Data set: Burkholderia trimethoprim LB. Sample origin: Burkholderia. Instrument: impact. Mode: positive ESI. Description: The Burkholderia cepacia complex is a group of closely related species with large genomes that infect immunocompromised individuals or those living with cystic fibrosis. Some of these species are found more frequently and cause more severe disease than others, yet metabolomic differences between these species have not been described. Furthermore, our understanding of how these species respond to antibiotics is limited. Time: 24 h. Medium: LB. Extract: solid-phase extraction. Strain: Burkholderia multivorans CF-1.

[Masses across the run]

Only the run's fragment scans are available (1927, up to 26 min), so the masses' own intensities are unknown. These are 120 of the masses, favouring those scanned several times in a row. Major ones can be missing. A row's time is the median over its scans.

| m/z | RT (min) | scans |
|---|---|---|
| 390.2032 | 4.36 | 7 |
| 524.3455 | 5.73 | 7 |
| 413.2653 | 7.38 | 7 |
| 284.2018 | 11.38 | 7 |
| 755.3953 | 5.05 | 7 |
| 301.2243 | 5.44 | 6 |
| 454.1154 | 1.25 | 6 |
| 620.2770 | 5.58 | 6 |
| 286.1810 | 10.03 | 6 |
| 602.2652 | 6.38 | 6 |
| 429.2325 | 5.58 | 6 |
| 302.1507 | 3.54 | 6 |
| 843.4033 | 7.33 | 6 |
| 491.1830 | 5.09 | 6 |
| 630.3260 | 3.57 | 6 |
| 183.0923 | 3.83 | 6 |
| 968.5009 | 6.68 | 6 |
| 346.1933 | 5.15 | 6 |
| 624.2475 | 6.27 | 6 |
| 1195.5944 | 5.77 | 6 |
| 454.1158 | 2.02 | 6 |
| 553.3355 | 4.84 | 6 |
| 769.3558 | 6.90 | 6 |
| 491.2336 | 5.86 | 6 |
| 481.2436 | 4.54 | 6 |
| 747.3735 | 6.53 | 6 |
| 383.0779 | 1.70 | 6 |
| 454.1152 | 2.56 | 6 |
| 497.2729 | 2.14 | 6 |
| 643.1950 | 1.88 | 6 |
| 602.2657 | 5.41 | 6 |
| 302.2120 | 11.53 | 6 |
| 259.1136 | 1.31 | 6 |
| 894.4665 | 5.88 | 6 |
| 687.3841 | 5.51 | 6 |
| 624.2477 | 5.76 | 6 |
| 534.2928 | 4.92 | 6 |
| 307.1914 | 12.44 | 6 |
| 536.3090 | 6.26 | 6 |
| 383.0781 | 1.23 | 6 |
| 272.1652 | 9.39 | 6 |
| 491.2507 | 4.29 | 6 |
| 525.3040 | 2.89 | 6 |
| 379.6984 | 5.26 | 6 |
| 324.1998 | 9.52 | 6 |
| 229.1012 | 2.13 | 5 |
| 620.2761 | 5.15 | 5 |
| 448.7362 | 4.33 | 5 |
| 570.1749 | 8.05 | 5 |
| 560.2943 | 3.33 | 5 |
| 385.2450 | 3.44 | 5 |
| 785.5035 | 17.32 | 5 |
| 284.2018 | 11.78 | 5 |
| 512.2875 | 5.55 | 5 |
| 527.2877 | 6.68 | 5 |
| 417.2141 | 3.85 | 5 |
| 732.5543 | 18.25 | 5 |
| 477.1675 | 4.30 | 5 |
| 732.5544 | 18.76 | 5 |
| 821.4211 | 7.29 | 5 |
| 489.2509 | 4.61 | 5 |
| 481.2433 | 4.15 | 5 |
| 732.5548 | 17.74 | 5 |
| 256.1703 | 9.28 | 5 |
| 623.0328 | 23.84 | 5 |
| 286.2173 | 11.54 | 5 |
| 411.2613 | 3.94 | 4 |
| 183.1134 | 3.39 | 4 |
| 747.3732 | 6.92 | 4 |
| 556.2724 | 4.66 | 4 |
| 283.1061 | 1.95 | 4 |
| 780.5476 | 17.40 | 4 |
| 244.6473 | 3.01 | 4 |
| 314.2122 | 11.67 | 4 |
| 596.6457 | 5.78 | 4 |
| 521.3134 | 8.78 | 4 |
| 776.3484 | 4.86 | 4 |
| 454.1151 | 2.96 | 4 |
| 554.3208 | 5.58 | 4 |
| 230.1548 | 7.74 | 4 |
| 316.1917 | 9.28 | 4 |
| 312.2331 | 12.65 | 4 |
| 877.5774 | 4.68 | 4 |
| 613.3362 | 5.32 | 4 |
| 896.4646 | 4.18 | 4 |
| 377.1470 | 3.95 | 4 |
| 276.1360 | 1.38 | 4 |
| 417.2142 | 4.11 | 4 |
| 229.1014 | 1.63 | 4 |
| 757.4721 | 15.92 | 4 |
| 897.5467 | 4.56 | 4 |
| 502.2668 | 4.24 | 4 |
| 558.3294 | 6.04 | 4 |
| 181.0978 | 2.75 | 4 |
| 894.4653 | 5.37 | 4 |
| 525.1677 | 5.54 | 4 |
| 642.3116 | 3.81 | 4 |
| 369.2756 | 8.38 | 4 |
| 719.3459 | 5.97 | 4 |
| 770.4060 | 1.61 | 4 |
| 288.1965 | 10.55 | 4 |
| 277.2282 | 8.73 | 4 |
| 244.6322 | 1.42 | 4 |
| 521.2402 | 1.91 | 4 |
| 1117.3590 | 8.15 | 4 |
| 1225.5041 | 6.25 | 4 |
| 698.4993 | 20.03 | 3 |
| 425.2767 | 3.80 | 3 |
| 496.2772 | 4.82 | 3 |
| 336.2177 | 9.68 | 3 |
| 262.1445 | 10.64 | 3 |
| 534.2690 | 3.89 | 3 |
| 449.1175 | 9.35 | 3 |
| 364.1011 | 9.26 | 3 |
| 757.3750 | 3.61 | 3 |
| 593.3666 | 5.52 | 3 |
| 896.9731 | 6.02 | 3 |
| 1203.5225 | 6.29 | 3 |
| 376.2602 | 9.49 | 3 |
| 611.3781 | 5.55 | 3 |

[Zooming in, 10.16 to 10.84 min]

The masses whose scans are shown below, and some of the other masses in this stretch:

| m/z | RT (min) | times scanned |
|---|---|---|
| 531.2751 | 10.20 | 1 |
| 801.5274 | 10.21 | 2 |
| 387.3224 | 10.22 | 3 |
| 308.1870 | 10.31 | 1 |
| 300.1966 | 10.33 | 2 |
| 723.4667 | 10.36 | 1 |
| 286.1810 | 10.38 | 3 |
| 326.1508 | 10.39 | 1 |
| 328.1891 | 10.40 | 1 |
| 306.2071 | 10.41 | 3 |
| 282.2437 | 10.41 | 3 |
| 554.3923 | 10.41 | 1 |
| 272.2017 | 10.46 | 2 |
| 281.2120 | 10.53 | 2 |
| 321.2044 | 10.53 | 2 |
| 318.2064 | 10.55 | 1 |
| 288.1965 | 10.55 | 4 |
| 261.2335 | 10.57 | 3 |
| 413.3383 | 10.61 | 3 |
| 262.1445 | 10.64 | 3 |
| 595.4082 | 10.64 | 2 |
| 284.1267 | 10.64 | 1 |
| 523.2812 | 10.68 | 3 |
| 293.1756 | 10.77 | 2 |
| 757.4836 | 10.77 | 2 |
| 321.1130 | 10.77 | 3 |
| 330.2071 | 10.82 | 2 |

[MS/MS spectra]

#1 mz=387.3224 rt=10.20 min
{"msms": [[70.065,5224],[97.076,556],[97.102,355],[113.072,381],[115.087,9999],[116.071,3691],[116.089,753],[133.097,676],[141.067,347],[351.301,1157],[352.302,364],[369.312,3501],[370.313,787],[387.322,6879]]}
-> Tentative: 3-hydroxyhexadecanoyl ornithine (C21H42N2O4, [M+H]+), CCCCCCCCCCCCCC(O)CC(=O)NC(CCCN)C(=O)O, or a close isomer. Ambiguous: (3-hydroxypentadecanoyl)lysine fits too.
Fragment ions: 70.065 C4H8N+; 97.102 C7H13+; 113.072 C5H9N2O+; 115.087 C5H11N2O+; 116.071 C5H10NO2+; 133.097 C5H13N2O2+; 351.301 C21H39N2O2+ loss of 2 H2O; 369.312 C21H41N2O3+ loss of H2O; 387.322 C21H43N2O4+ (precursor)

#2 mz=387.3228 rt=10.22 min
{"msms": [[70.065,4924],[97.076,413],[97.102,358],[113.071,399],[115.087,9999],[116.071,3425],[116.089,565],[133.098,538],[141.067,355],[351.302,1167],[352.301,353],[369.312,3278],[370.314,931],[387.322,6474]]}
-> Composition C21H43N2O4+; not identified further. Confidence 1.00. Class: Carboxylic acids and derivatives.
Fragment ions: 70.065 C4H8N+; 97.076 C5H9N2+; 115.087 C5H11N2O+; 116.071 C5H10NO2+; 133.098 C5H13N2O2+; 351.302 C21H39N2O2+ loss of 2 H2O; 369.312 C21H41N2O3+ loss of H2O; 387.322 C21H43N2O4+ (precursor)

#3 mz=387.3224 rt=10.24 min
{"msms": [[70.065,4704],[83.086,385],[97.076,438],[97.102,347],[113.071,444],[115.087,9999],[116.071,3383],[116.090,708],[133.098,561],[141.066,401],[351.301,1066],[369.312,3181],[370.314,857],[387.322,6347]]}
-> Composition C21H43N2O4+; not identified further. Confidence 1.00. Class: Carboxylic acids and derivatives.
Fragment ions: 70.065 C4H8N+; 97.076 C5H9N2+; 113.071 C5H9N2O+; 115.087 C5H11N2O+; 116.071 C5H10NO2+; 133.098 C5H13N2O2+; 141.066 C6H9N2O2+; 351.301 C21H39N2O2+ loss of 2 H2O; 369.312 C21H41N2O3+ loss of H2O; 387.322 C21H43N2O4+ (precursor)

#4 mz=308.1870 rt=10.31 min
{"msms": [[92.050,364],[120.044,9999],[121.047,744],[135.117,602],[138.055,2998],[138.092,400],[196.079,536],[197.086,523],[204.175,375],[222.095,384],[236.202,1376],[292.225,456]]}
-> C17H26NO4+; most likely C17H25NO4 as [M+H]+. No structure assigned. Confidence 0.99. Class: Benzene and substituted derivatives.
Fragment ions: 120.044 C7H6NO+; 135.117 C10H15+; 138.055 C7H8NO2+; 138.092 C8H12NO+; 236.202 C15H26NO+ loss of C2O3
Chance of each structure for C17H25NO4 [M+H]+: O=C(CCCCCCCCCO)Nc1ccccc1C(=O)O (in silico): 15%; other: 85%

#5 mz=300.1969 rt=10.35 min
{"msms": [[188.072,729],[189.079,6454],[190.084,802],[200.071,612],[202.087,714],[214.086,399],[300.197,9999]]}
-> C19H26NO2+; most likely C19H25NO2 as [M+H]+. No structure assigned. Confidence 0.98. Class: Quinolines and derivatives.
Fragment ions: 188.072 C11H10NO2+; 189.079 C11H11NO2+•; 200.071 C12H10NO2+; 202.087 C12H12NO2+ loss of C7H14; 214.086 C13H12NO2+ loss of C6H14; 300.197 C19H26NO2+ (precursor)

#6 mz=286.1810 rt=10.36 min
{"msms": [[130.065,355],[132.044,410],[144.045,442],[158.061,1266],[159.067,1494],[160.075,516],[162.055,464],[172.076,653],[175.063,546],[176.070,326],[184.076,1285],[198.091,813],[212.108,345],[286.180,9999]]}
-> Level 2: C18H23NO2 | [M+H]+ | c1cccc2c1c(O)c(C)c(CC=CCCCCC)[n+]2[O-].
Fragment ions: 130.065 C9H8N+; 132.044 C8H6NO+; 144.045 C9H6NO+; 158.061 C10H8NO+; 159.067 C10H9NO+•; 162.055 C9H8NO2+; 172.076 C11H10NO+; 175.063 C10H9NO2+•; 176.070 C10H10NO2+; 184.076 C12H10NO+; 212.108 C14H14NO+ loss of C4H10O; 286.180 C18H24NO2+ (precursor)

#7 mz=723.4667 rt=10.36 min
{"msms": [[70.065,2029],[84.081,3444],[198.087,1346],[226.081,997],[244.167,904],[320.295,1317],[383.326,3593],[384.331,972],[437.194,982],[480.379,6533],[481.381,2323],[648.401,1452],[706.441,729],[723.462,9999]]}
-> Mass differences fit NH3 to 706.441. By mass alone: 84.081 C5H10N+, 70.065 C4H8N+. Often a marker: 84.081 (lysine or pipecolate immonium), 70.065 (proline immonium); isomers are possible.

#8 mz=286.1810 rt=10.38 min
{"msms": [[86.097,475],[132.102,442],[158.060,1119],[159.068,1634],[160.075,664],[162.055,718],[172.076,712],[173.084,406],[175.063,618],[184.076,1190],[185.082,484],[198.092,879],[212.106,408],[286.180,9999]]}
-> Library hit: CCCCCC=CCc1c(C)c(O)c2ccccc2[n+]1[O-]; C18H23NO2; [M+H]+.
Fragment ions: 158.060 C10H8NO+; 159.068 C10H9NO+•; 160.075 C10H10NO+; 162.055 C9H8NO2+; 172.076 C11H10NO+; 173.084 C11H11NO+•; 175.063 C10H9NO2+•; 184.076 C12H10NO+; 198.092 C13H12NO+ loss of C5H12O; 286.180 C18H24NO2+ (precursor)

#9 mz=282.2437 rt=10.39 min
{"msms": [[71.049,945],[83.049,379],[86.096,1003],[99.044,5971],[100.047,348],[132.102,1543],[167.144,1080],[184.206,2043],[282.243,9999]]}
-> Ion formula probably C17H32NO2+. Confidence 0.87.
Fragment ions: 71.049 C4H7O+; 83.049 C5H7O+; 86.096 C5H12N+; 99.044 C5H7O2+; 132.102 C6H14NO2+; 167.144 C11H19O+; 184.206 C12H26N+ loss of C5H6O2; 282.243 C17H32NO2+ (precursor)

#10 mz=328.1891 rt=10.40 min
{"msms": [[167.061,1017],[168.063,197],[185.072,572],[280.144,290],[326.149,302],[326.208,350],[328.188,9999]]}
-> Ion formula probably C18H27NNaO3+. This ion alone may not settle the call.

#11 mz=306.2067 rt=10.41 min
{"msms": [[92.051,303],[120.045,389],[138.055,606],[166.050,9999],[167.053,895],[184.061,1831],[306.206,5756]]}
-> Ion formula probably C18H28NO3+. Confidence 0.76.
Fragment ions: 138.055 C7H8NO2+; 166.050 C8H8NO3+; 306.206 C18H28NO3+ (precursor)

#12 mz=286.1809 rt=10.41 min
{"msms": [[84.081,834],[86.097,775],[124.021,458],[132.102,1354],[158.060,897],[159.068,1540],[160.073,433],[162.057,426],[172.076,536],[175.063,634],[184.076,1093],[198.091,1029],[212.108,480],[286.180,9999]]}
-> Level 3: C18H23NO2 | [M+H]+ | C(CC=CCc1c(C)c(O)c2ccccc2[n+]1[O-])CCC or isomer.
Fragment ions: 158.060 C10H8NO+; 159.068 C10H9NO+•; 172.076 C11H10NO+; 175.063 C10H9NO2+•; 184.076 C12H10NO+; 198.091 C13H12NO+ loss of C5H12O; 212.108 C14H14NO+ loss of C4H10O; 286.180 C18H24NO2+ (precursor)

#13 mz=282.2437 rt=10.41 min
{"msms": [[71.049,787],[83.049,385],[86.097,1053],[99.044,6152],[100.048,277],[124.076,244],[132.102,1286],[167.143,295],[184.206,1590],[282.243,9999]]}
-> Ion formula probably C17H32NO2+. Confidence 0.87.
Fragment ions: 71.049 C4H7O+; 83.049 C5H7O+; 86.097 C5H12N+; 99.044 C5H7O2+; 132.102 C6H14NO2+; 167.143 C11H19O+; 184.206 C12H26N+ loss of C5H6O2; 282.243 C17H32NO2+ (precursor)

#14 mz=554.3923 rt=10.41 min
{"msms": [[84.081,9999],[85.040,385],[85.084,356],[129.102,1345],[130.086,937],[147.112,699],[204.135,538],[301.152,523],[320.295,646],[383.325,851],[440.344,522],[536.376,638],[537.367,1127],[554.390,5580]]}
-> C28H52N5O6+; most likely C28H51N5O6 as [M+H]+. No structure assigned. Confidence 0.71. Class: Carboxylic acids and derivatives.
Fragment ions: 84.081 C5H10N+; 129.102 C6H13N2O+; 130.086 C6H12NO2+; 147.112 C6H15N2O2+; 204.135 C8H18N3O3+; 301.152 C12H21N4O5+; 320.295 C21H38NO+; 440.344 C19H46N5O6+; 537.367 C28H49N4O6+ loss of NH3; 554.390 C28H52N5O6+ (precursor)

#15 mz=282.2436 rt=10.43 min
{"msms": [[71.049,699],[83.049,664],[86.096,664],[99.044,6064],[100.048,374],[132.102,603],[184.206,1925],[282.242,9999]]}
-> Ion formula probably C17H32NO2+. Confidence 0.87.
Fragment ions: 71.049 C4H7O+; 83.049 C5H7O+; 86.096 C5H12N+; 99.044 C5H7O2+; 132.102 C6H14NO2+; 184.206 C12H26N+ loss of C5H6O2; 282.242 C17H32NO2+ (precursor)

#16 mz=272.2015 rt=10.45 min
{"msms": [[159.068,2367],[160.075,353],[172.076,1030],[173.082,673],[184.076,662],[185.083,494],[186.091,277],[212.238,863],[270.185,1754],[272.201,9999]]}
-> [M+H]+ of C18H25NO; best candidate, uncertain: 2-Nonylquinolin-4(1h)-One, CCCCCCCCCc1cc(=O)c2ccccc2[nH]1.

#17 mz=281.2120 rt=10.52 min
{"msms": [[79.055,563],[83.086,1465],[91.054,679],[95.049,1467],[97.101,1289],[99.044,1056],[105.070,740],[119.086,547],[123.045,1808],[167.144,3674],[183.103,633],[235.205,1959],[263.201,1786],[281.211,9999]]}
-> Composition C17H29O3+; not identified further. Confidence 0.97.
Fragment ions: 83.086 C6H11+; 91.054 C7H7+; 95.049 C6H7O+; 97.101 C7H13+; 99.044 C5H7O2+; 105.070 C8H9+; 119.086 C9H11+; 123.045 C7H7O2+; 167.144 C11H19O+; 183.103 C10H15O3+ loss of C7H14; 263.201 C17H27O2+ loss of H2O; 281.211 C17H29O3+ (precursor)

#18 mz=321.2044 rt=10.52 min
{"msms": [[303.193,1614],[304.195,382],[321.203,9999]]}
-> Ion formula probably C17H30NaO4+. Confidence 0.77.
Fragment ions: 303.193 C17H28NaO3+ loss of H2O; 321.203 C17H30NaO4+ (precursor)

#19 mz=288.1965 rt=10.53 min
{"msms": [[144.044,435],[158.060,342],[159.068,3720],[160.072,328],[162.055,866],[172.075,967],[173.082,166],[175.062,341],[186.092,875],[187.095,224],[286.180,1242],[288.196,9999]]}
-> Composition C18H26NO2+; not identified further. Confidence 1.00. Class: Quinolines and derivatives.
Fragment ions: 144.044 C9H6NO+; 158.060 C10H8NO+; 159.068 C10H9NO+•; 162.055 C9H8NO2+; 172.075 C11H10NO+; 186.092 C12H12NO+; 288.196 C18H26NO2+ (precursor)

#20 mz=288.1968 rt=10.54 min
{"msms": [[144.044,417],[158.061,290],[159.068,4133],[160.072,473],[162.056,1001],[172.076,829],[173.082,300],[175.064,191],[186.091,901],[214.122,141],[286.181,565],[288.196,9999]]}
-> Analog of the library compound (CCCCCCCCCc1c(C)c(O)c2ccccc2[n+]1[O-]); mass difference -14.0157, -CH2. (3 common, 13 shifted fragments) So [M+H]+ of C18H25NO2. Probably one CH2 fewer (demethylated form or lower homolog); the site is not known. The link is tentative.
Fragment ions: 144.044 C9H6NO+; 158.061 C10H8NO+; 159.068 C10H9NO+•; 162.056 C9H8NO2+; 172.076 C11H10NO+; 186.091 C12H12NO+; 214.122 C14H16NO+ loss of C4H10O; 288.196 C18H26NO2+ (precursor)

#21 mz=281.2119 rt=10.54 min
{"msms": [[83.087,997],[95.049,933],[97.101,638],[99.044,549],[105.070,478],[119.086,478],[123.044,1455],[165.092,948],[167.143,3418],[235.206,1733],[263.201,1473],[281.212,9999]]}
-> Composition C17H29O3+; not identified further. Confidence 0.97.
Fragment ions: 83.087 C6H11+; 95.049 C6H7O+; 97.101 C7H13+; 99.044 C5H7O2+; 105.070 C8H9+; 119.086 C9H11+; 123.044 C7H7O2+; 165.092 C10H13O2+; 167.143 C11H19O+; 235.206 C16H27O+ loss of CH2O2; 263.201 C17H27O2+ loss of H2O; 281.212 C17H29O3+ (precursor)

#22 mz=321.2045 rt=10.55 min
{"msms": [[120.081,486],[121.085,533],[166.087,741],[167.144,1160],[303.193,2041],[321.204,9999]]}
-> Mass differences fit H2O to 303.193. By mass alone: 167.144 C11H19O+, 120.081 C8H10N+. Often a marker: 120.081 (phenylalanine immonium); isomers are possible.

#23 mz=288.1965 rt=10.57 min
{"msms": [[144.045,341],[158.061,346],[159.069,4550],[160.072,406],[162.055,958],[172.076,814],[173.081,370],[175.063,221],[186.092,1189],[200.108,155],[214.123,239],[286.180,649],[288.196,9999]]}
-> Composition C18H26NO2+; not identified further. Confidence 1.00. Class: Quinolines and derivatives.
Fragment ions: 144.045 C9H6NO+; 158.061 C10H8NO+; 159.069 C10H9NO+•; 162.055 C9H8NO2+; 172.076 C11H10NO+; 186.092 C12H12NO+; 214.123 C14H16NO+ loss of C4H10O; 288.196 C18H26NO2+ (precursor)

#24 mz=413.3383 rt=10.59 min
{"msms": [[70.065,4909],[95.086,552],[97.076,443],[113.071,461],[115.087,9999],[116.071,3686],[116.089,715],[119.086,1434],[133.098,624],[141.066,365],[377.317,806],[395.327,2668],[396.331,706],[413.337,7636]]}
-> C23H45N2O4+; most likely C23H44N2O4 as [M+H]+. No structure assigned. Confidence 0.96. Class: Carboxylic acids and derivatives.
Fragment ions: 70.065 C4H8N+; 95.086 C7H11+; 97.076 C5H9N2+; 113.071 C5H9N2O+; 115.087 C5H11N2O+; 116.071 C5H10NO2+; 119.086 C9H11+; 133.098 C5H13N2O2+; 377.317 C23H41N2O2+ loss of 2 H2O; 395.327 C23H43N2O3+ loss of H2O; 413.337 C23H45N2O4+ (precursor)

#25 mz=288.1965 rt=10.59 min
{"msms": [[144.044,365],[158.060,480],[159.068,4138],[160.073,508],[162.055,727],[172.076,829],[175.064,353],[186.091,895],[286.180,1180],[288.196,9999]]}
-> Composition C18H26NO2+; not identified further. Confidence 1.00. Class: Quinolines and derivatives.
Fragment ions: 144.044 C9H6NO+; 158.060 C10H8NO+; 159.068 C10H9NO+•; 162.055 C9H8NO2+; 172.076 C11H10NO+; 186.091 C12H12NO+; 288.196 C18H26NO2+ (precursor)

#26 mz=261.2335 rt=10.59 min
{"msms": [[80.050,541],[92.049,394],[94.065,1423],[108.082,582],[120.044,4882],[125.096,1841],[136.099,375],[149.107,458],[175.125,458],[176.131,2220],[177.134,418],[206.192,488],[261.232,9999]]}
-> By mass alone: 94.065 C6H8N+, 80.050 C5H6N+.

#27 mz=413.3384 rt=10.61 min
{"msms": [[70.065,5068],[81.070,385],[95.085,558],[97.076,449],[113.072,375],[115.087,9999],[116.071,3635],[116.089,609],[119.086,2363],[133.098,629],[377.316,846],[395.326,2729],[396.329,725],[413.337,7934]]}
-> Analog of FA 16:1 amide of ornithine; mass difference +44.0262, +C2H4O. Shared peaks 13, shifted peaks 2. That gives C23H44N2O4 ([M+H]+). The formula is firmer than the structure.
Fragment ions: 70.065 C4H8N+; 81.070 C6H9+; 95.085 C7H11+; 97.076 C5H9N2+; 115.087 C5H11N2O+; 116.071 C5H10NO2+; 119.086 C9H11+; 133.098 C5H13N2O2+; 377.316 C23H41N2O2+ loss of 2 H2O; 413.337 C23H45N2O4+ (precursor)

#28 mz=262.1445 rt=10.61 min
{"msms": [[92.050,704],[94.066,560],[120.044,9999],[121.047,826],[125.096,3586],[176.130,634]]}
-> C15H20NO3+; most likely C15H19NO3 as [M+H]+. No structure assigned. Confidence 0.86. Class: Benzene and substituted derivatives.
Fragment ions: 92.050 C6H6N+; 94.066 C6H8N+; 120.044 C7H6NO+; 125.096 C8H13O+

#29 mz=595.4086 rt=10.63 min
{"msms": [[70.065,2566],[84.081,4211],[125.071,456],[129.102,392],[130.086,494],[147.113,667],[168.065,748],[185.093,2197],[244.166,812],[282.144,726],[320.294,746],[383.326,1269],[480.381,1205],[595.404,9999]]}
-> C31H55N4O7+; most likely C31H54N4O7 as [M+H]+. No structure assigned. Confidence 0.96.
Fragment ions: 70.065 C4H8N+; 84.081 C5H10N+; 125.071 C6H9N2O+; 129.102 C6H13N2O+; 130.086 C6H12NO2+; 147.113 C6H15N2O2+; 168.065 C8H10NO3+; 185.093 C8H13N2O3+; 244.166 C11H22N3O3+; 282.144 C13H20N3O4+; 320.294 C19H36N4+•; 480.381 C27H50N3O4+; 595.404 C31H55N4O7+ (precursor)

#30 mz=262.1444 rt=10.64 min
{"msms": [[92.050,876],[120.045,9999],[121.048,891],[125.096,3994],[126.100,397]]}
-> Composition C15H20NO3+; not identified further. Confidence 1.00. Class: Benzene and substituted derivatives.
Fragment ions: 92.050 C6H6N+; 120.045 C7H6NO+; 125.096 C8H13O+

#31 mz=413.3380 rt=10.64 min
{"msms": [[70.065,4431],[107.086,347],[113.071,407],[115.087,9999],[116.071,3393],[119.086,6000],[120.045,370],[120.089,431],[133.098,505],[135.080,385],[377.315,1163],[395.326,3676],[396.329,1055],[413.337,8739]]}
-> Level 3: related to FA 17:1 amide of ornithine, with +CH2O (+30.0106 Da). (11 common, 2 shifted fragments) So [M+H]+ of C23H44N2O4. The formula is firmer than the structure.
Fragment ions: 70.065 C4H8N+; 107.086 C8H11+; 115.087 C5H11N2O+; 116.071 C5H10NO2+; 119.086 C9H11+; 133.098 C5H13N2O2+; 395.326 C23H43N2O3+ loss of H2O; 413.337 C23H45N2O4+ (precursor)

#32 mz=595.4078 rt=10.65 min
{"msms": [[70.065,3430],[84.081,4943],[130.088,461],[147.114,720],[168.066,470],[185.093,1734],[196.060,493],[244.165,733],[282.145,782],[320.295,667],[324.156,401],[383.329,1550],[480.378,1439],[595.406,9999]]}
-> C31H55N4O7+; most likely C31H54N4O7 as [M+H]+. No structure assigned. Confidence 0.96.
Fragment ions: 70.065 C4H8N+; 84.081 C5H10N+; 147.114 C6H15N2O2+; 168.066 C8H10NO3+; 185.093 C8H13N2O3+; 196.060 C9H10NO4+; 244.165 C11H22N3O3+; 282.145 C13H20N3O4+; 320.295 C21H38NO+; 324.156 C15H22N3O5+; 383.329 C22H43N2O3+; 595.406 C31H55N4O7+ (precursor)

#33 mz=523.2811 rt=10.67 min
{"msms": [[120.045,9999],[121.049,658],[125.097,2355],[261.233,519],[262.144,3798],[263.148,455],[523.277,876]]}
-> Appears at about the same time as scan 28, and the two masses fit one molecule, C15H19NO3, as [M+H]+ there and [2M+H]+ here. So this ion is probably C30H39N2O6+.
Fragment ions: 120.045 C7H6NO+; 125.097 C8H13O+; 261.233 C17H29N2+; 262.144 C15H20NO3+; 523.277 C30H39N2O6+ (precursor)

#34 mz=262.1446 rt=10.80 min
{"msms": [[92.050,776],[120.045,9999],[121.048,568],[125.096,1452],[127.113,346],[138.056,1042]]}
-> C15H20NO3+; most likely C15H19NO3 as [M+H]+. No structure assigned. Confidence 0.86. Class: Benzene and substituted derivatives.
Fragment ions: 92.050 C6H6N+; 120.045 C7H6NO+; 125.096 C8H13O+; 138.056 C7H8NO2+

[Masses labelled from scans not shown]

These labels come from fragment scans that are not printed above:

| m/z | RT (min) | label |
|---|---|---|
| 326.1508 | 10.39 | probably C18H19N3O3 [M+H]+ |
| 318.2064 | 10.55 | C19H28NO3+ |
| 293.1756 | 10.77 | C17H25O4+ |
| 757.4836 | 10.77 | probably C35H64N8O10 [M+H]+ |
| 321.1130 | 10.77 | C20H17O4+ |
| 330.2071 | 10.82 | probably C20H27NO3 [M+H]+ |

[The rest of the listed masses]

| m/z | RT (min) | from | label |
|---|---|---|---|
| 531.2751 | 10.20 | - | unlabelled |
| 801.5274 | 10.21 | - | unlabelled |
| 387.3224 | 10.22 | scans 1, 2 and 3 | tentatively 3-hydroxyhexadecanoyl ornithine or an isomer, C21H42N2O4 [M+H]+ |
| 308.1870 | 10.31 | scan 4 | probably C17H25NO4 [M+H]+ |
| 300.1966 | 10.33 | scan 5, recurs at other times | probably C19H25NO2 [M+H]+ (perhaps background, or a peak's tail) |
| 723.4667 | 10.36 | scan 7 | unlabelled |
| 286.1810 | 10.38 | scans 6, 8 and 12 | putatively CCCCCC=CCc1c(C)c(O)c2ccccc2[n+]1[O-], C18H23NO2 [M+H]+ |
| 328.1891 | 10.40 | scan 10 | tentatively C18H27NNaO3+ |
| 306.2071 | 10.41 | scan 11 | tentatively C18H28NO3+ |
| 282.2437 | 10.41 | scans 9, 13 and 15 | tentatively C17H32NO2+ |
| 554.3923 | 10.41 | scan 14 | probably C28H51N5O6 [M+H]+ |
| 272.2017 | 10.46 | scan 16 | tentatively 2-Nonylquinolin-4(1h)-One, C18H25NO [M+H]+ |
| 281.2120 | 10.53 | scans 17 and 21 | C17H29O3+ |
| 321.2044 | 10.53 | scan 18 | tentatively C17H30NaO4+ |
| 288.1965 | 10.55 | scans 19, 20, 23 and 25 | probably C18H25NO2 [M+H]+ |
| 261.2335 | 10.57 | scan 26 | unlabelled |
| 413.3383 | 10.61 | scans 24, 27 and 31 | probably C23H44N2O4 [M+H]+ |
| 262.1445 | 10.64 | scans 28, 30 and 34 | probably C15H19NO3 [M+H]+ |
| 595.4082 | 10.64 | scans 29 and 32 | probably C31H54N4O7 [M+H]+ |
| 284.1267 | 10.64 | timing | probably [M+Na]+ of the molecule that gives 262.1445 (C15H19NO3) |
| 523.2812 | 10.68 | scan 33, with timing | probably [2M+H]+ of the molecule that gives 262.1445 (C15H19NO3) |

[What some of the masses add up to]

- At 10.64 min, 3 masses probably come from one molecule, C15H19NO3: 262.1445 [M+H]+, 284.1267 [M+Na]+ and 523.2812 [2M+H]+.